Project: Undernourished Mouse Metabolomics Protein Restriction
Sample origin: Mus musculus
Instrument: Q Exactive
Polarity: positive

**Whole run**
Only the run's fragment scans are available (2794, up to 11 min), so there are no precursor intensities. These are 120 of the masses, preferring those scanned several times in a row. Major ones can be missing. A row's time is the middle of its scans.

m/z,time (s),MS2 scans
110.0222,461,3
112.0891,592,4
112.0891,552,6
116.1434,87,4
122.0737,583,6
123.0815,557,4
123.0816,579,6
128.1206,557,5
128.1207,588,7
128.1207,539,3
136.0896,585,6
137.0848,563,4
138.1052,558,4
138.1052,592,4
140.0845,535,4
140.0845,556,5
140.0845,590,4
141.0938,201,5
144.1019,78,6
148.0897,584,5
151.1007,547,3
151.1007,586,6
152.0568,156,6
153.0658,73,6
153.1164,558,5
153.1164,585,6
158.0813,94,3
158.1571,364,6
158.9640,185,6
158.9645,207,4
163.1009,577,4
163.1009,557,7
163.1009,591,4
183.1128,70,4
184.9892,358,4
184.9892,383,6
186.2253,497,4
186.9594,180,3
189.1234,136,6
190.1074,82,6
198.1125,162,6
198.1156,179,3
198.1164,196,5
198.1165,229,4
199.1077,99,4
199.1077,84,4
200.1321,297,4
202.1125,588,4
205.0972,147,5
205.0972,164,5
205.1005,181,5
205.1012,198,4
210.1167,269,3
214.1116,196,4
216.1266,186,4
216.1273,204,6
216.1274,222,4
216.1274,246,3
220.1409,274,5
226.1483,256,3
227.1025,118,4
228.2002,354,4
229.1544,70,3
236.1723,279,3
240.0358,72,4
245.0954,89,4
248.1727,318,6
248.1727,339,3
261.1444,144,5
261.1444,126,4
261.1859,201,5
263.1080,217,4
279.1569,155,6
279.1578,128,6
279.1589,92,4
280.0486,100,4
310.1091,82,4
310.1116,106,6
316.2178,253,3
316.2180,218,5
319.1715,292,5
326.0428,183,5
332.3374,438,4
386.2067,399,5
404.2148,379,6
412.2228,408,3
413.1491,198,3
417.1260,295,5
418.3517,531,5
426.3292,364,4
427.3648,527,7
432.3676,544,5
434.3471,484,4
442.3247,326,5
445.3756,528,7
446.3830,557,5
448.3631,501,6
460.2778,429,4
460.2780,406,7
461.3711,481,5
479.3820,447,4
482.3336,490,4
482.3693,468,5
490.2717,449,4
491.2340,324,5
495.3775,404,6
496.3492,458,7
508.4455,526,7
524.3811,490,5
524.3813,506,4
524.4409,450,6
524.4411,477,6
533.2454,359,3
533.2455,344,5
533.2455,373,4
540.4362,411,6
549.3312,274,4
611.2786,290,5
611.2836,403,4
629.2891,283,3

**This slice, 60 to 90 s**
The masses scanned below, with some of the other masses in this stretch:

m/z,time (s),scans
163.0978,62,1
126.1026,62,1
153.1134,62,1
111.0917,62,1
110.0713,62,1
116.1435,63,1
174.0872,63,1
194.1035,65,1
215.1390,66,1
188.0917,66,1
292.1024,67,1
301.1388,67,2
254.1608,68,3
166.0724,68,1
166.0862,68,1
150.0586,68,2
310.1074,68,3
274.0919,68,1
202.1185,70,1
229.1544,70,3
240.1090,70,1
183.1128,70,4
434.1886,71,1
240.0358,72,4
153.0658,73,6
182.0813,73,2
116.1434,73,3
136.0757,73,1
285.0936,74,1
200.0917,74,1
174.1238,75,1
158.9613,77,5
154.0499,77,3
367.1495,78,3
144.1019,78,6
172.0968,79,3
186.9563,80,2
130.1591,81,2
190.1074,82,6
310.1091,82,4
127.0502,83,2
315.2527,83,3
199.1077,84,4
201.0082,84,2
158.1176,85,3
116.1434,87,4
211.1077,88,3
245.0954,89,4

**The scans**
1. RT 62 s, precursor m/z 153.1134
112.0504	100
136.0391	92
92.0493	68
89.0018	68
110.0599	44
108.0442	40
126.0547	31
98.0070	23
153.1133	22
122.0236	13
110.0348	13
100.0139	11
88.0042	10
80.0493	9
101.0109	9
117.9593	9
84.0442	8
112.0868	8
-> The ion is C7H13N4+. A better scan would help confirm this.

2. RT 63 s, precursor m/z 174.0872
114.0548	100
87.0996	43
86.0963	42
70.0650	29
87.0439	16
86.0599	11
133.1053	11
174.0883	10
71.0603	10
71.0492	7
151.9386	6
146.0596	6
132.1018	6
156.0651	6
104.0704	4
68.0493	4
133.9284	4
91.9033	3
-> Ion formula probably C6H12N3O3+.
Possible structures for C6H11N3O3 [M+H]+ (probability):
  0.34 2-oxoarginine, N=C(N)NCCCC(=O)C(=O)O
  0.06 5-(hydrazinylmethylideneamino)-2-oxopentanoic acid, NN=CNCCCC(=O)C(=O)O
  0.60 none of these
Fragment ions:
  174.0883 C6H12N3O3+ precursor
  114.0548 C5H8NO2+
  104.0704 C4H10NO2+
  87.0439 C4H7O2+
  86.0963 C5H12N+
  86.0599 C4H8NO+
  71.0603 C3H7N2+
  71.0492 C4H7O+
  70.0650 C4H8N+
  68.0493 C4H6N+

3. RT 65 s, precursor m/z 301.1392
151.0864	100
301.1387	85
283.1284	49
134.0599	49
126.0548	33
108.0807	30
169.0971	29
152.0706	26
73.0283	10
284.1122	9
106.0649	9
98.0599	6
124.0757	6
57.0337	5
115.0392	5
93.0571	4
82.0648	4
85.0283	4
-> C13H21N2O6+; most likely C13H20N2O6 as [M+H]+. No structure assigned.
Fragment ions:
  301.1387 C13H21N2O6+ precursor
  284.1122 C13H18NO6+
  283.1284 C13H19N2O5+
  169.0971 C8H13N2O2+
  152.0706 C8H10NO2+
  151.0864 C8H11N2O+
  134.0599 C8H8NO+
  126.0548 C6H8NO2+
  124.0757 C7H10NO+
  115.0392 C5H7O3+
  108.0807 C7H10N+
  106.0649 C7H8N+
  98.0599 C5H8NO+
  85.0283 C4H5O2+
  82.0648 C5H8N+
  73.0283 C3H5O2+
  57.0337 C3H5O+

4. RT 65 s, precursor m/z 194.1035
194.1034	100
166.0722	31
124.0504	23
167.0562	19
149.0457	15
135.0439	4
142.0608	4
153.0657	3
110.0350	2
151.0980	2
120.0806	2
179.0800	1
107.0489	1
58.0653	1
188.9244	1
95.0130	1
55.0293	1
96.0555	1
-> Ion formula probably C8H12N5O+. This ion alone may not settle the call.
Fragment ions:
  194.1034 C8H12N5O+ precursor
  166.0722 C6H8N5O+
  151.0980 C7H11N4+
  149.0457 C6H5N4O+
  124.0504 C5H6N3O+
  110.0350 C4H4N3O+

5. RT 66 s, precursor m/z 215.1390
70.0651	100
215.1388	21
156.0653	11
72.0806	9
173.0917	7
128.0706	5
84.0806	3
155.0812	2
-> C10H19N2O3+; most likely C10H18N2O3 as [M+H]+. No structure assigned.
Possible structures for C10H18N2O3 [M+H]+ (probability):
  0.19 H-Pro-Val-OH, CC(C)C(NC(=O)C1CCCN1)C(=O)O
  0.81 none of these
Fragment ions:
  215.1388 C10H19N2O3+ precursor
  173.0917 C7H13N2O3+
  156.0653 C7H10NO3+
  128.0706 C6H10NO2+
  72.0806 C4H10N+
  70.0651 C4H8N+

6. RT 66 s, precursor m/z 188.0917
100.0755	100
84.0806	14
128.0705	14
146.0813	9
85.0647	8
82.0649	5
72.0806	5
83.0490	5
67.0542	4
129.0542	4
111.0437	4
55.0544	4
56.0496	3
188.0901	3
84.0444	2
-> The ion is C8H14NO4+.
Fragment ions:
  188.0901 C8H14NO4+ precursor
  146.0813 C6H12NO3+
  128.0705 C6H10NO2+
  100.0755 C5H10NO+
  85.0647 C5H9O+
  84.0806 C5H10N+
  83.0490 C5H7O+
  82.0649 C5H8N+
  72.0806 C4H10N+
  67.0542 C5H7+

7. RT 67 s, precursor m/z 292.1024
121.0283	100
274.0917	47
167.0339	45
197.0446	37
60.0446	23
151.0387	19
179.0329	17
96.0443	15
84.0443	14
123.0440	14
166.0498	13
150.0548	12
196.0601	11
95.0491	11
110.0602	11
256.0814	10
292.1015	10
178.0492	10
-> The ion is C11H18NO8+.
Fragment ions:
  292.1015 C11H18NO8+ precursor
  274.0917 C11H16NO7+
  256.0814 C11H14NO6+
  197.0446 C9H9O5+
  196.0601 C9H10NO4+
  179.0329 C9H7O4+
  178.0492 C9H8NO3+
  167.0339 C8H7O4+
  166.0498 C8H8NO3+
  151.0387 C8H7O3+
  150.0548 C8H8NO2+
  123.0440 C7H7O2+
  121.0283 C7H5O2+
  110.0602 C6H8NO+
  96.0443 C5H6NO+
  95.0491 C6H7O+
  84.0443 C4H6NO+
  60.0446 C2H6NO+

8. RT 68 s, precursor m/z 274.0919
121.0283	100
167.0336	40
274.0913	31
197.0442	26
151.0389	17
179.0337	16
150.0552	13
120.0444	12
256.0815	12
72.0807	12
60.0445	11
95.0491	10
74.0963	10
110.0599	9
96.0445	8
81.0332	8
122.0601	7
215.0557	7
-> The ion is C11H16NO7+.
Fragment ions:
  274.0913 C11H16NO7+ precursor
  256.0815 C11H14NO6+
  215.0557 C9H11O6+
  197.0442 C9H9O5+
  179.0337 C9H7O4+
  167.0336 C8H7O4+
  151.0389 C8H7O3+
  150.0552 C8H8NO2+
  122.0601 C7H8NO+
  121.0283 C7H5O2+
  120.0444 C7H6NO+
  110.0599 C6H8NO+
  96.0445 C5H6NO+
  95.0491 C6H7O+
  81.0332 C5H5O+
  74.0963 C4H12N+
  72.0807 C4H10N+
  60.0445 C2H6NO+

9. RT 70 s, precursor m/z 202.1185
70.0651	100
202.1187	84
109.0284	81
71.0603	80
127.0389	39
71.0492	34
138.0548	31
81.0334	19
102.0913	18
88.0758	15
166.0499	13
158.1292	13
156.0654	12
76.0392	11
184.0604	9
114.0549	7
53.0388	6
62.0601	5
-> C8H16N3O3+; most likely C8H15N3O3 as [M+H]+. No structure assigned.
Possible structures for C8H15N3O3 [M+H]+ (probability):
  0.42 2-Oxo-5-(3,3-dimethylguanidine-1-yl)pentanoic acid, CN(C)C(N)=NCCCC(=O)C(=O)O
  0.18 5-(3,3'-dimethylguanidino)-2-oxopentanoate, CN=C(NC)NCCCC(=O)C(=O)O
  0.40 none of these
Fragment ions:
  202.1187 C8H16N3O3+ precursor
  158.1292 C7H16N3O+
  156.0654 C7H10NO3+
  138.0548 C7H8NO2+
  127.0389 C6H7O3+
  114.0549 C5H8NO2+
  109.0284 C6H5O2+
  102.0913 C5H12NO+
  88.0758 C4H10NO+
  81.0334 C5H5O+
  76.0392 C2H6NO2+
  71.0603 C3H7N2+
  71.0492 C4H7O+
  70.0651 C4H8N+
  62.0601 C2H8NO+
  53.0388 C4H5+

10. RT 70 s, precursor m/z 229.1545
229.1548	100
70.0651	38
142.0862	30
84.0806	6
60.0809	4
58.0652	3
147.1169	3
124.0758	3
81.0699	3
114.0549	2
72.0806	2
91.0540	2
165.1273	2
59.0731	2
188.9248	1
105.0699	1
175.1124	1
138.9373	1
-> The ion is C11H21N2O3+. Likely class: Carboxylic acids and derivatives.
Fragment ions:
  229.1548 C11H21N2O3+ precursor
  142.0862 C7H12NO2+
  124.0758 C7H10NO+
  114.0549 C5H8NO2+
  91.0540 C7H7+
  84.0806 C5H10N+
  81.0699 C6H9+
  72.0806 C4H10N+
  70.0651 C4H8N+
  60.0809 C3H10N+
  58.0652 C3H8N+

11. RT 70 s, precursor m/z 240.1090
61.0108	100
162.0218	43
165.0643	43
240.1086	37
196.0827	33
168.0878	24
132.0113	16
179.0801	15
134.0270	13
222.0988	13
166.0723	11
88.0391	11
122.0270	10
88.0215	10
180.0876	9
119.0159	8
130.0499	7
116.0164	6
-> The ion is C9H14N5O3+.

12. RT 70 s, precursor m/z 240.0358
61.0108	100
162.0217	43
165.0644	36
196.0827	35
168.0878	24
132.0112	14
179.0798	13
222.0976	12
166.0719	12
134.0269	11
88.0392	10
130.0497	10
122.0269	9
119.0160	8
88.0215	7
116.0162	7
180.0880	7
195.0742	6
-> C7H14NO4S2+; most likely C7H13NO4S2 as [M+H]+. No structure assigned.
Fragment ions:
  162.0217 C5H8NO3S+
  134.0269 C4H8NO2S+
  132.0112 C4H6NO2S+
  130.0497 C5H8NO3+
  122.0269 C3H8NO2S+
  119.0160 C4H7O2S+
  116.0162 C4H6NOS+
  88.0392 C3H6NO2+
  88.0215 C3H6NS+
  61.0108 C2H5S+

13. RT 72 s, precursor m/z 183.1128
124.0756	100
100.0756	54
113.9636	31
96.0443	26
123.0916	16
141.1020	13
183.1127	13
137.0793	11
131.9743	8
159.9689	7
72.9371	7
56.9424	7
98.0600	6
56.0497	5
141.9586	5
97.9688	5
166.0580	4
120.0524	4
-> The ion is C9H15N2O2+.
Possible structures for C9H14N2O2 [M+H]+ (probability):
  0.09 CC(=O)NCCCN1CC=CC1=O (in silico)
  0.04 CC#CC(=O)NCCCNC(C)=O (in silico)
  0.87 none of these
Fragment ions:
  183.1127 C9H15N2O2+ precursor
  141.1020 C7H13N2O+
  124.0756 C7H10NO+
  123.0916 C7H11N2+
  100.0756 C5H10NO+
  98.0600 C5H8NO+
  96.0443 C5H6NO+
  56.0497 C3H6N+

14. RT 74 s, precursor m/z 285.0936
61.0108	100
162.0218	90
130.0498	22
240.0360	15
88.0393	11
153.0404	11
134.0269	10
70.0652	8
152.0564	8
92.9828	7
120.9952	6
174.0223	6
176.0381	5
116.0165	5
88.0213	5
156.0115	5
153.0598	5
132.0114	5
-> Losses from the precursor: C2H7N to 240.0360. Low-mass fragments fit 88.0393 C3H6NO2+, 70.0652 C4H8N+. Formula: undetermined. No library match.

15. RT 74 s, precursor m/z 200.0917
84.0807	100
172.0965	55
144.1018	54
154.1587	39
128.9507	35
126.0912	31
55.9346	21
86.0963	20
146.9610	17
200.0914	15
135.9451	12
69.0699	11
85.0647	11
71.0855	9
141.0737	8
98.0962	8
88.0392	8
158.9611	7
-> The ion is C9H14NO4+.
Fragment ions:
  200.0914 C9H14NO4+ precursor
  172.0965 C8H14NO3+
  144.1018 C7H14NO2+
  126.0912 C7H12NO+
  98.0962 C6H12N+
  88.0392 C3H6NO2+
  86.0963 C5H12N+
  85.0647 C5H9O+
  84.0807 C5H10N+
  71.0855 C5H11+
  69.0699 C5H9+

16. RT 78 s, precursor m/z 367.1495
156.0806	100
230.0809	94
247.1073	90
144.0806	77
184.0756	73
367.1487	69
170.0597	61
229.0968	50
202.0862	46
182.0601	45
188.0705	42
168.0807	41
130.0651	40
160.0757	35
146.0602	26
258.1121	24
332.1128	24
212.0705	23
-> Formula C17H22N2O7, ion [M+H]+. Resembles 1-beta-D-Glucopyranosyl-L-tryptophan (NC(Cc1cn(C2OC(CO)C(O)C(O)C2O)c2ccccc12)C(=O)O) but not peak for peak; possibly an isomer.
Fragment ions:
  367.1487 C17H23N2O7+ precursor
  332.1128 C17H18NO6+
  258.1121 C15H16NO3+
  230.0809 C13H12NO3+
  229.0968 C13H13N2O2+
  202.0862 C12H12NO2+
  188.0705 C11H10NO2+
  184.0756 C12H10NO+
  182.0601 C12H8NO+
  170.0597 C11H8NO+
  168.0807 C12H10N+
  160.0757 C10H10NO+
  156.0806 C11H10N+
  146.0602 C9H8NO+
  144.0806 C10H10N+
  130.0651 C9H8N+

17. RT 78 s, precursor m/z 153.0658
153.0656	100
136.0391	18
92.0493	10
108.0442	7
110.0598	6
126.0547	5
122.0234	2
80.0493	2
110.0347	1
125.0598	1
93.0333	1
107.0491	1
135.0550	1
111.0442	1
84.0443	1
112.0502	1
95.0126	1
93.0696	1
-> Best structure, with high confidence: N1-Methyl-2-pyridone-5-carboxamide, Cn1cc(C(N)=O)ccc1=O (C7H8N2O2, [M+H]+).
Possible structures for C7H8N2O2 [M+H]+ (probability):
  0.92 N1-Methyl-2-pyridone-5-carboxamide, Cn1cc(C(N)=O)ccc1=O
  0.08 none of these
Fragment ions:
  153.0656 C7H9N2O2+ precursor
  136.0391 C7H6NO2+
  135.0550 C7H7N2O+
  126.0547 C6H8NO2+
  122.0234 C6H4NO2+
  111.0442 C6H7O2+
  110.0598 C6H8NO+
  108.0442 C6H6NO+
  95.0126 C5H3O2+
  93.0333 C6H5O+
  92.0493 C6H6N+
  84.0443 C4H6NO+
  80.0493 C5H6N+

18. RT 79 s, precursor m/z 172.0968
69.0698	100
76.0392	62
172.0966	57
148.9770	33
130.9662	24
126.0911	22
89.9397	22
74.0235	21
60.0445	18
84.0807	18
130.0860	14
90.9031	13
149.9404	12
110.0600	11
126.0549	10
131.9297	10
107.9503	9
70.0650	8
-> The ion is C8H14NO3+. Likely class: Carboxylic acids and derivatives.
Fragment ions:
  172.0966 C8H14NO3+ precursor
  130.0860 C6H12NO2+
  126.0911 C7H12NO+
  126.0549 C6H8NO2+
  110.0600 C6H8NO+
  84.0807 C5H10N+
  76.0392 C2H6NO2+
  74.0235 C2H4NO2+
  70.0650 C4H8N+
  69.0698 C5H9+
  60.0445 C2H6NO+

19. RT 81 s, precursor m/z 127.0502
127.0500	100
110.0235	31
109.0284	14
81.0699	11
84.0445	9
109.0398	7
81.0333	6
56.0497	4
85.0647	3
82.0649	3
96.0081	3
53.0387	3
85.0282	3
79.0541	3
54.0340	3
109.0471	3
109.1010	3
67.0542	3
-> Likely Thymine, Cc1cnc(O)nc1O (C5H6N2O2, [M+H]+).
Possible structures for C5H6N2O2 [M+H]+ (probability):
  0.86 Thymine, Cc1cnc(O)nc1O
  0.14 none of these
Fragment ions:
  127.0500 C5H7N2O2+ precursor
  110.0235 C5H4NO2+
  109.0398 C5H5N2O+
  96.0081 C4H2NO2+
  85.0282 C4H5O2+
  84.0445 C4H6NO+
  56.0497 C3H6N+
  54.0340 C3H4N+
  53.0387 C4H5+

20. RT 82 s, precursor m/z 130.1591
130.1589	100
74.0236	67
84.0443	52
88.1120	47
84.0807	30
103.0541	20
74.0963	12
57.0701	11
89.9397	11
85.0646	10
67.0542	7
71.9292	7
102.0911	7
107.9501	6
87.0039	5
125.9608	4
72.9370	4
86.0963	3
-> Ion formula probably C8H20N+.

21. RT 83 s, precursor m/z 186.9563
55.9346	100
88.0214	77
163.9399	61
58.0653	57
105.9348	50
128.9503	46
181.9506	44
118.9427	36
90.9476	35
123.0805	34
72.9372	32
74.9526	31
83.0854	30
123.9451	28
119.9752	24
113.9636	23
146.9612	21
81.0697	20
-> Likely inorganic or metal-containing ion.

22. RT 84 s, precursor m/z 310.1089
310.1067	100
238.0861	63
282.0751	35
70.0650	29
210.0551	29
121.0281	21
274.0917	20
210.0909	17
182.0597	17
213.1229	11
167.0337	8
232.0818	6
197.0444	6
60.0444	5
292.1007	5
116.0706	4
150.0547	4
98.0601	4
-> Ion formula probably C18H16NO4+. A better scan would help confirm this.
Fragment ions:
  310.1067 C18H16NO4+ precursor
  282.0751 C16H12NO4+
  238.0861 C15H12NO2+
  210.0909 C14H12NO+
  210.0551 C13H8NO2+
  182.0597 C12H8NO+
  167.0337 C8H7O4+
  150.0547 C8H8NO2+
  121.0281 C7H5O2+
  98.0601 C5H8NO+
  70.0650 C4H8N+
  60.0444 C2H6NO+

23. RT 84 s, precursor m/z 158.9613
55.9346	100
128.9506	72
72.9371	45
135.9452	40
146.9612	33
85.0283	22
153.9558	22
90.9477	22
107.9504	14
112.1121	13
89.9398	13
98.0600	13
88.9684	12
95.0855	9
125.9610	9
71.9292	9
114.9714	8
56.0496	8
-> Likely salt cluster ion.

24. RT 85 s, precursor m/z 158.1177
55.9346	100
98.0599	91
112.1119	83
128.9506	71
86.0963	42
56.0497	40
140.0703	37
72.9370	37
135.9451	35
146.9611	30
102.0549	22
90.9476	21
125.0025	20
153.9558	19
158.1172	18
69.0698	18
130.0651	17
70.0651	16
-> The ion is C8H16NO2+. A better scan would help confirm this. Some main peaks are unassigned, so the spectrum may be mixed.

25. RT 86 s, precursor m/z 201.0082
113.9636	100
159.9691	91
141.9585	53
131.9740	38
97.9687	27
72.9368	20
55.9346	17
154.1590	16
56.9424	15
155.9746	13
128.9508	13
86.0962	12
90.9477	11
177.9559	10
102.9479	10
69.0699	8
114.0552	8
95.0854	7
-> Likely inorganic or metal-containing ion.

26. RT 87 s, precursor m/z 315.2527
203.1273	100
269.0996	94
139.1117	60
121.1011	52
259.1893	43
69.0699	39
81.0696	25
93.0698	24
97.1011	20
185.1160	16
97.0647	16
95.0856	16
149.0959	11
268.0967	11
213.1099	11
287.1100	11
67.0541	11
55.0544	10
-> [M+H]+ of C18H34O4; probably Dibutyl sebacate, CCCCOC(=O)CCCCCCCCC(=O)OCCCC or a near isomer.
Possible structures for C18H34O4 [M+H]+ (probability):
  0.50 Dibutyl sebacate, CCCCOC(=O)CCCCCCCCC(=O)OCCCC
  0.06 1-O-butyl 10-O-(2-methylpropyl) decanedioate, CCCCOC(=O)CCCCCCCCC(=O)OCC(C)C
  0.44 none of these
Fragment ions:
  259.1893 C14H27O4+
  203.1273 C10H19O4+
  149.0959 C10H13O+
  139.1117 C9H15O+
  121.1011 C9H13+
  97.1011 C7H13+
  97.0647 C6H9O+
  95.0856 C7H11+
  93.0698 C7H9+
  81.0696 C6H9+
  69.0699 C5H9+
  67.0541 C5H7+
  55.0544 C4H7+

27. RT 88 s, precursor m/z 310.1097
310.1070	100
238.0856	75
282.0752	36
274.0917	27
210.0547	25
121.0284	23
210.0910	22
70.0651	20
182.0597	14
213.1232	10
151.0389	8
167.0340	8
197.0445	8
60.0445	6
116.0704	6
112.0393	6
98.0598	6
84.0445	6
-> C18H16NO4+; most likely C18H15NO4 as [M+H]+. No structure assigned.
Fragment ions:
  310.1070 C18H16NO4+ precursor
  282.0752 C16H12NO4+
  238.0856 C15H12NO2+
  210.0910 C14H12NO+
  210.0547 C13H8NO2+
  182.0597 C12H8NO+
  167.0340 C8H7O4+
  151.0389 C8H7O3+
  121.0284 C7H5O2+
  112.0393 C5H6NO2+
  98.0598 C5H8NO+
  84.0445 C4H6NO+
  70.0651 C4H8N+
  60.0445 C2H6NO+

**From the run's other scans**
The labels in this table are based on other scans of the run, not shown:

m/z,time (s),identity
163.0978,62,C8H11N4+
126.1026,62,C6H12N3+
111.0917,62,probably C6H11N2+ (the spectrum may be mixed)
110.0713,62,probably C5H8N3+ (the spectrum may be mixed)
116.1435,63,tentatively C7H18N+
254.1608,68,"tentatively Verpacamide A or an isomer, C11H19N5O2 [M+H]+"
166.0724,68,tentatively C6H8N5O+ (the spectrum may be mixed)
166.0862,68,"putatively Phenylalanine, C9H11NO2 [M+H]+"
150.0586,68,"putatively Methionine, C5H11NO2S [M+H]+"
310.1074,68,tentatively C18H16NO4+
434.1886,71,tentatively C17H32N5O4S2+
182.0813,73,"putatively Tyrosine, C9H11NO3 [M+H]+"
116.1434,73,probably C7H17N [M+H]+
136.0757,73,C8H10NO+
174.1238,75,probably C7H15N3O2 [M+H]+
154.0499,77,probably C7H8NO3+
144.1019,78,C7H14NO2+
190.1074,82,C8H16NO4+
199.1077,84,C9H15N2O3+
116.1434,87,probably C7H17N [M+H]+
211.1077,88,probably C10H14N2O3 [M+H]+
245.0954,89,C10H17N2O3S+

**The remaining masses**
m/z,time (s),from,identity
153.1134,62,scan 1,probably C7H13N4+
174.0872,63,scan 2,tentatively C6H12N3O3+
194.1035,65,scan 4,tentatively C8H12N5O+
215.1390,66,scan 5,probably C10H18N2O3 [M+H]+
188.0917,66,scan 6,C8H14NO4+
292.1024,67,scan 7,C11H18NO8+
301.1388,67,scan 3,probably C13H20N2O6 [M+H]+
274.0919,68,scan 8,C11H16NO7+
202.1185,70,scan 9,probably C8H15N3O3 [M+H]+
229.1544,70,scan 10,C11H21N2O3+
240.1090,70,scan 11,probably C9H14N5O3+
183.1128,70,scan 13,C9H15N2O2+
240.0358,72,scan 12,probably C7H13NO4S2 [M+H]+
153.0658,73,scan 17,"N1-Methyl-2-pyridone-5-carboxamide, C7H8N2O2 [M+H]+"
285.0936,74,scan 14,not assigned
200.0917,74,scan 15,C9H14NO4+
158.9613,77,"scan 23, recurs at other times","probably a salt cluster ion (perhaps background, or a peak's tail)"
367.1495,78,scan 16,"tentatively 1-beta-D-Glucopyranosyl-L-tryptophan or an isomer, C17H22N2O7 [M+H]+"
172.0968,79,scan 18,C8H14NO3+
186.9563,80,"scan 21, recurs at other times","probably an inorganic or metal-containing ion (perhaps background, or a peak's tail)"
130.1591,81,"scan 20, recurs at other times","tentatively C8H20N+ (perhaps background, or a peak's tail)"
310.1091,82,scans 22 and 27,probably C18H15NO4 [M+H]+
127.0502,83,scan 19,"likely Thymine, C5H6N2O2 [M+H]+"
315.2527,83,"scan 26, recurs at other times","likely Dibutyl sebacate or an isomer, C18H34O4 [M+H]+, usually a lab contaminant (perhaps background, or a peak's tail)"
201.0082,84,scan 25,probably an inorganic or metal-containing ion
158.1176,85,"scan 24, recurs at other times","probably C8H16NO2+ (the spectrum may be mixed) (perhaps background, or a peak's tail)"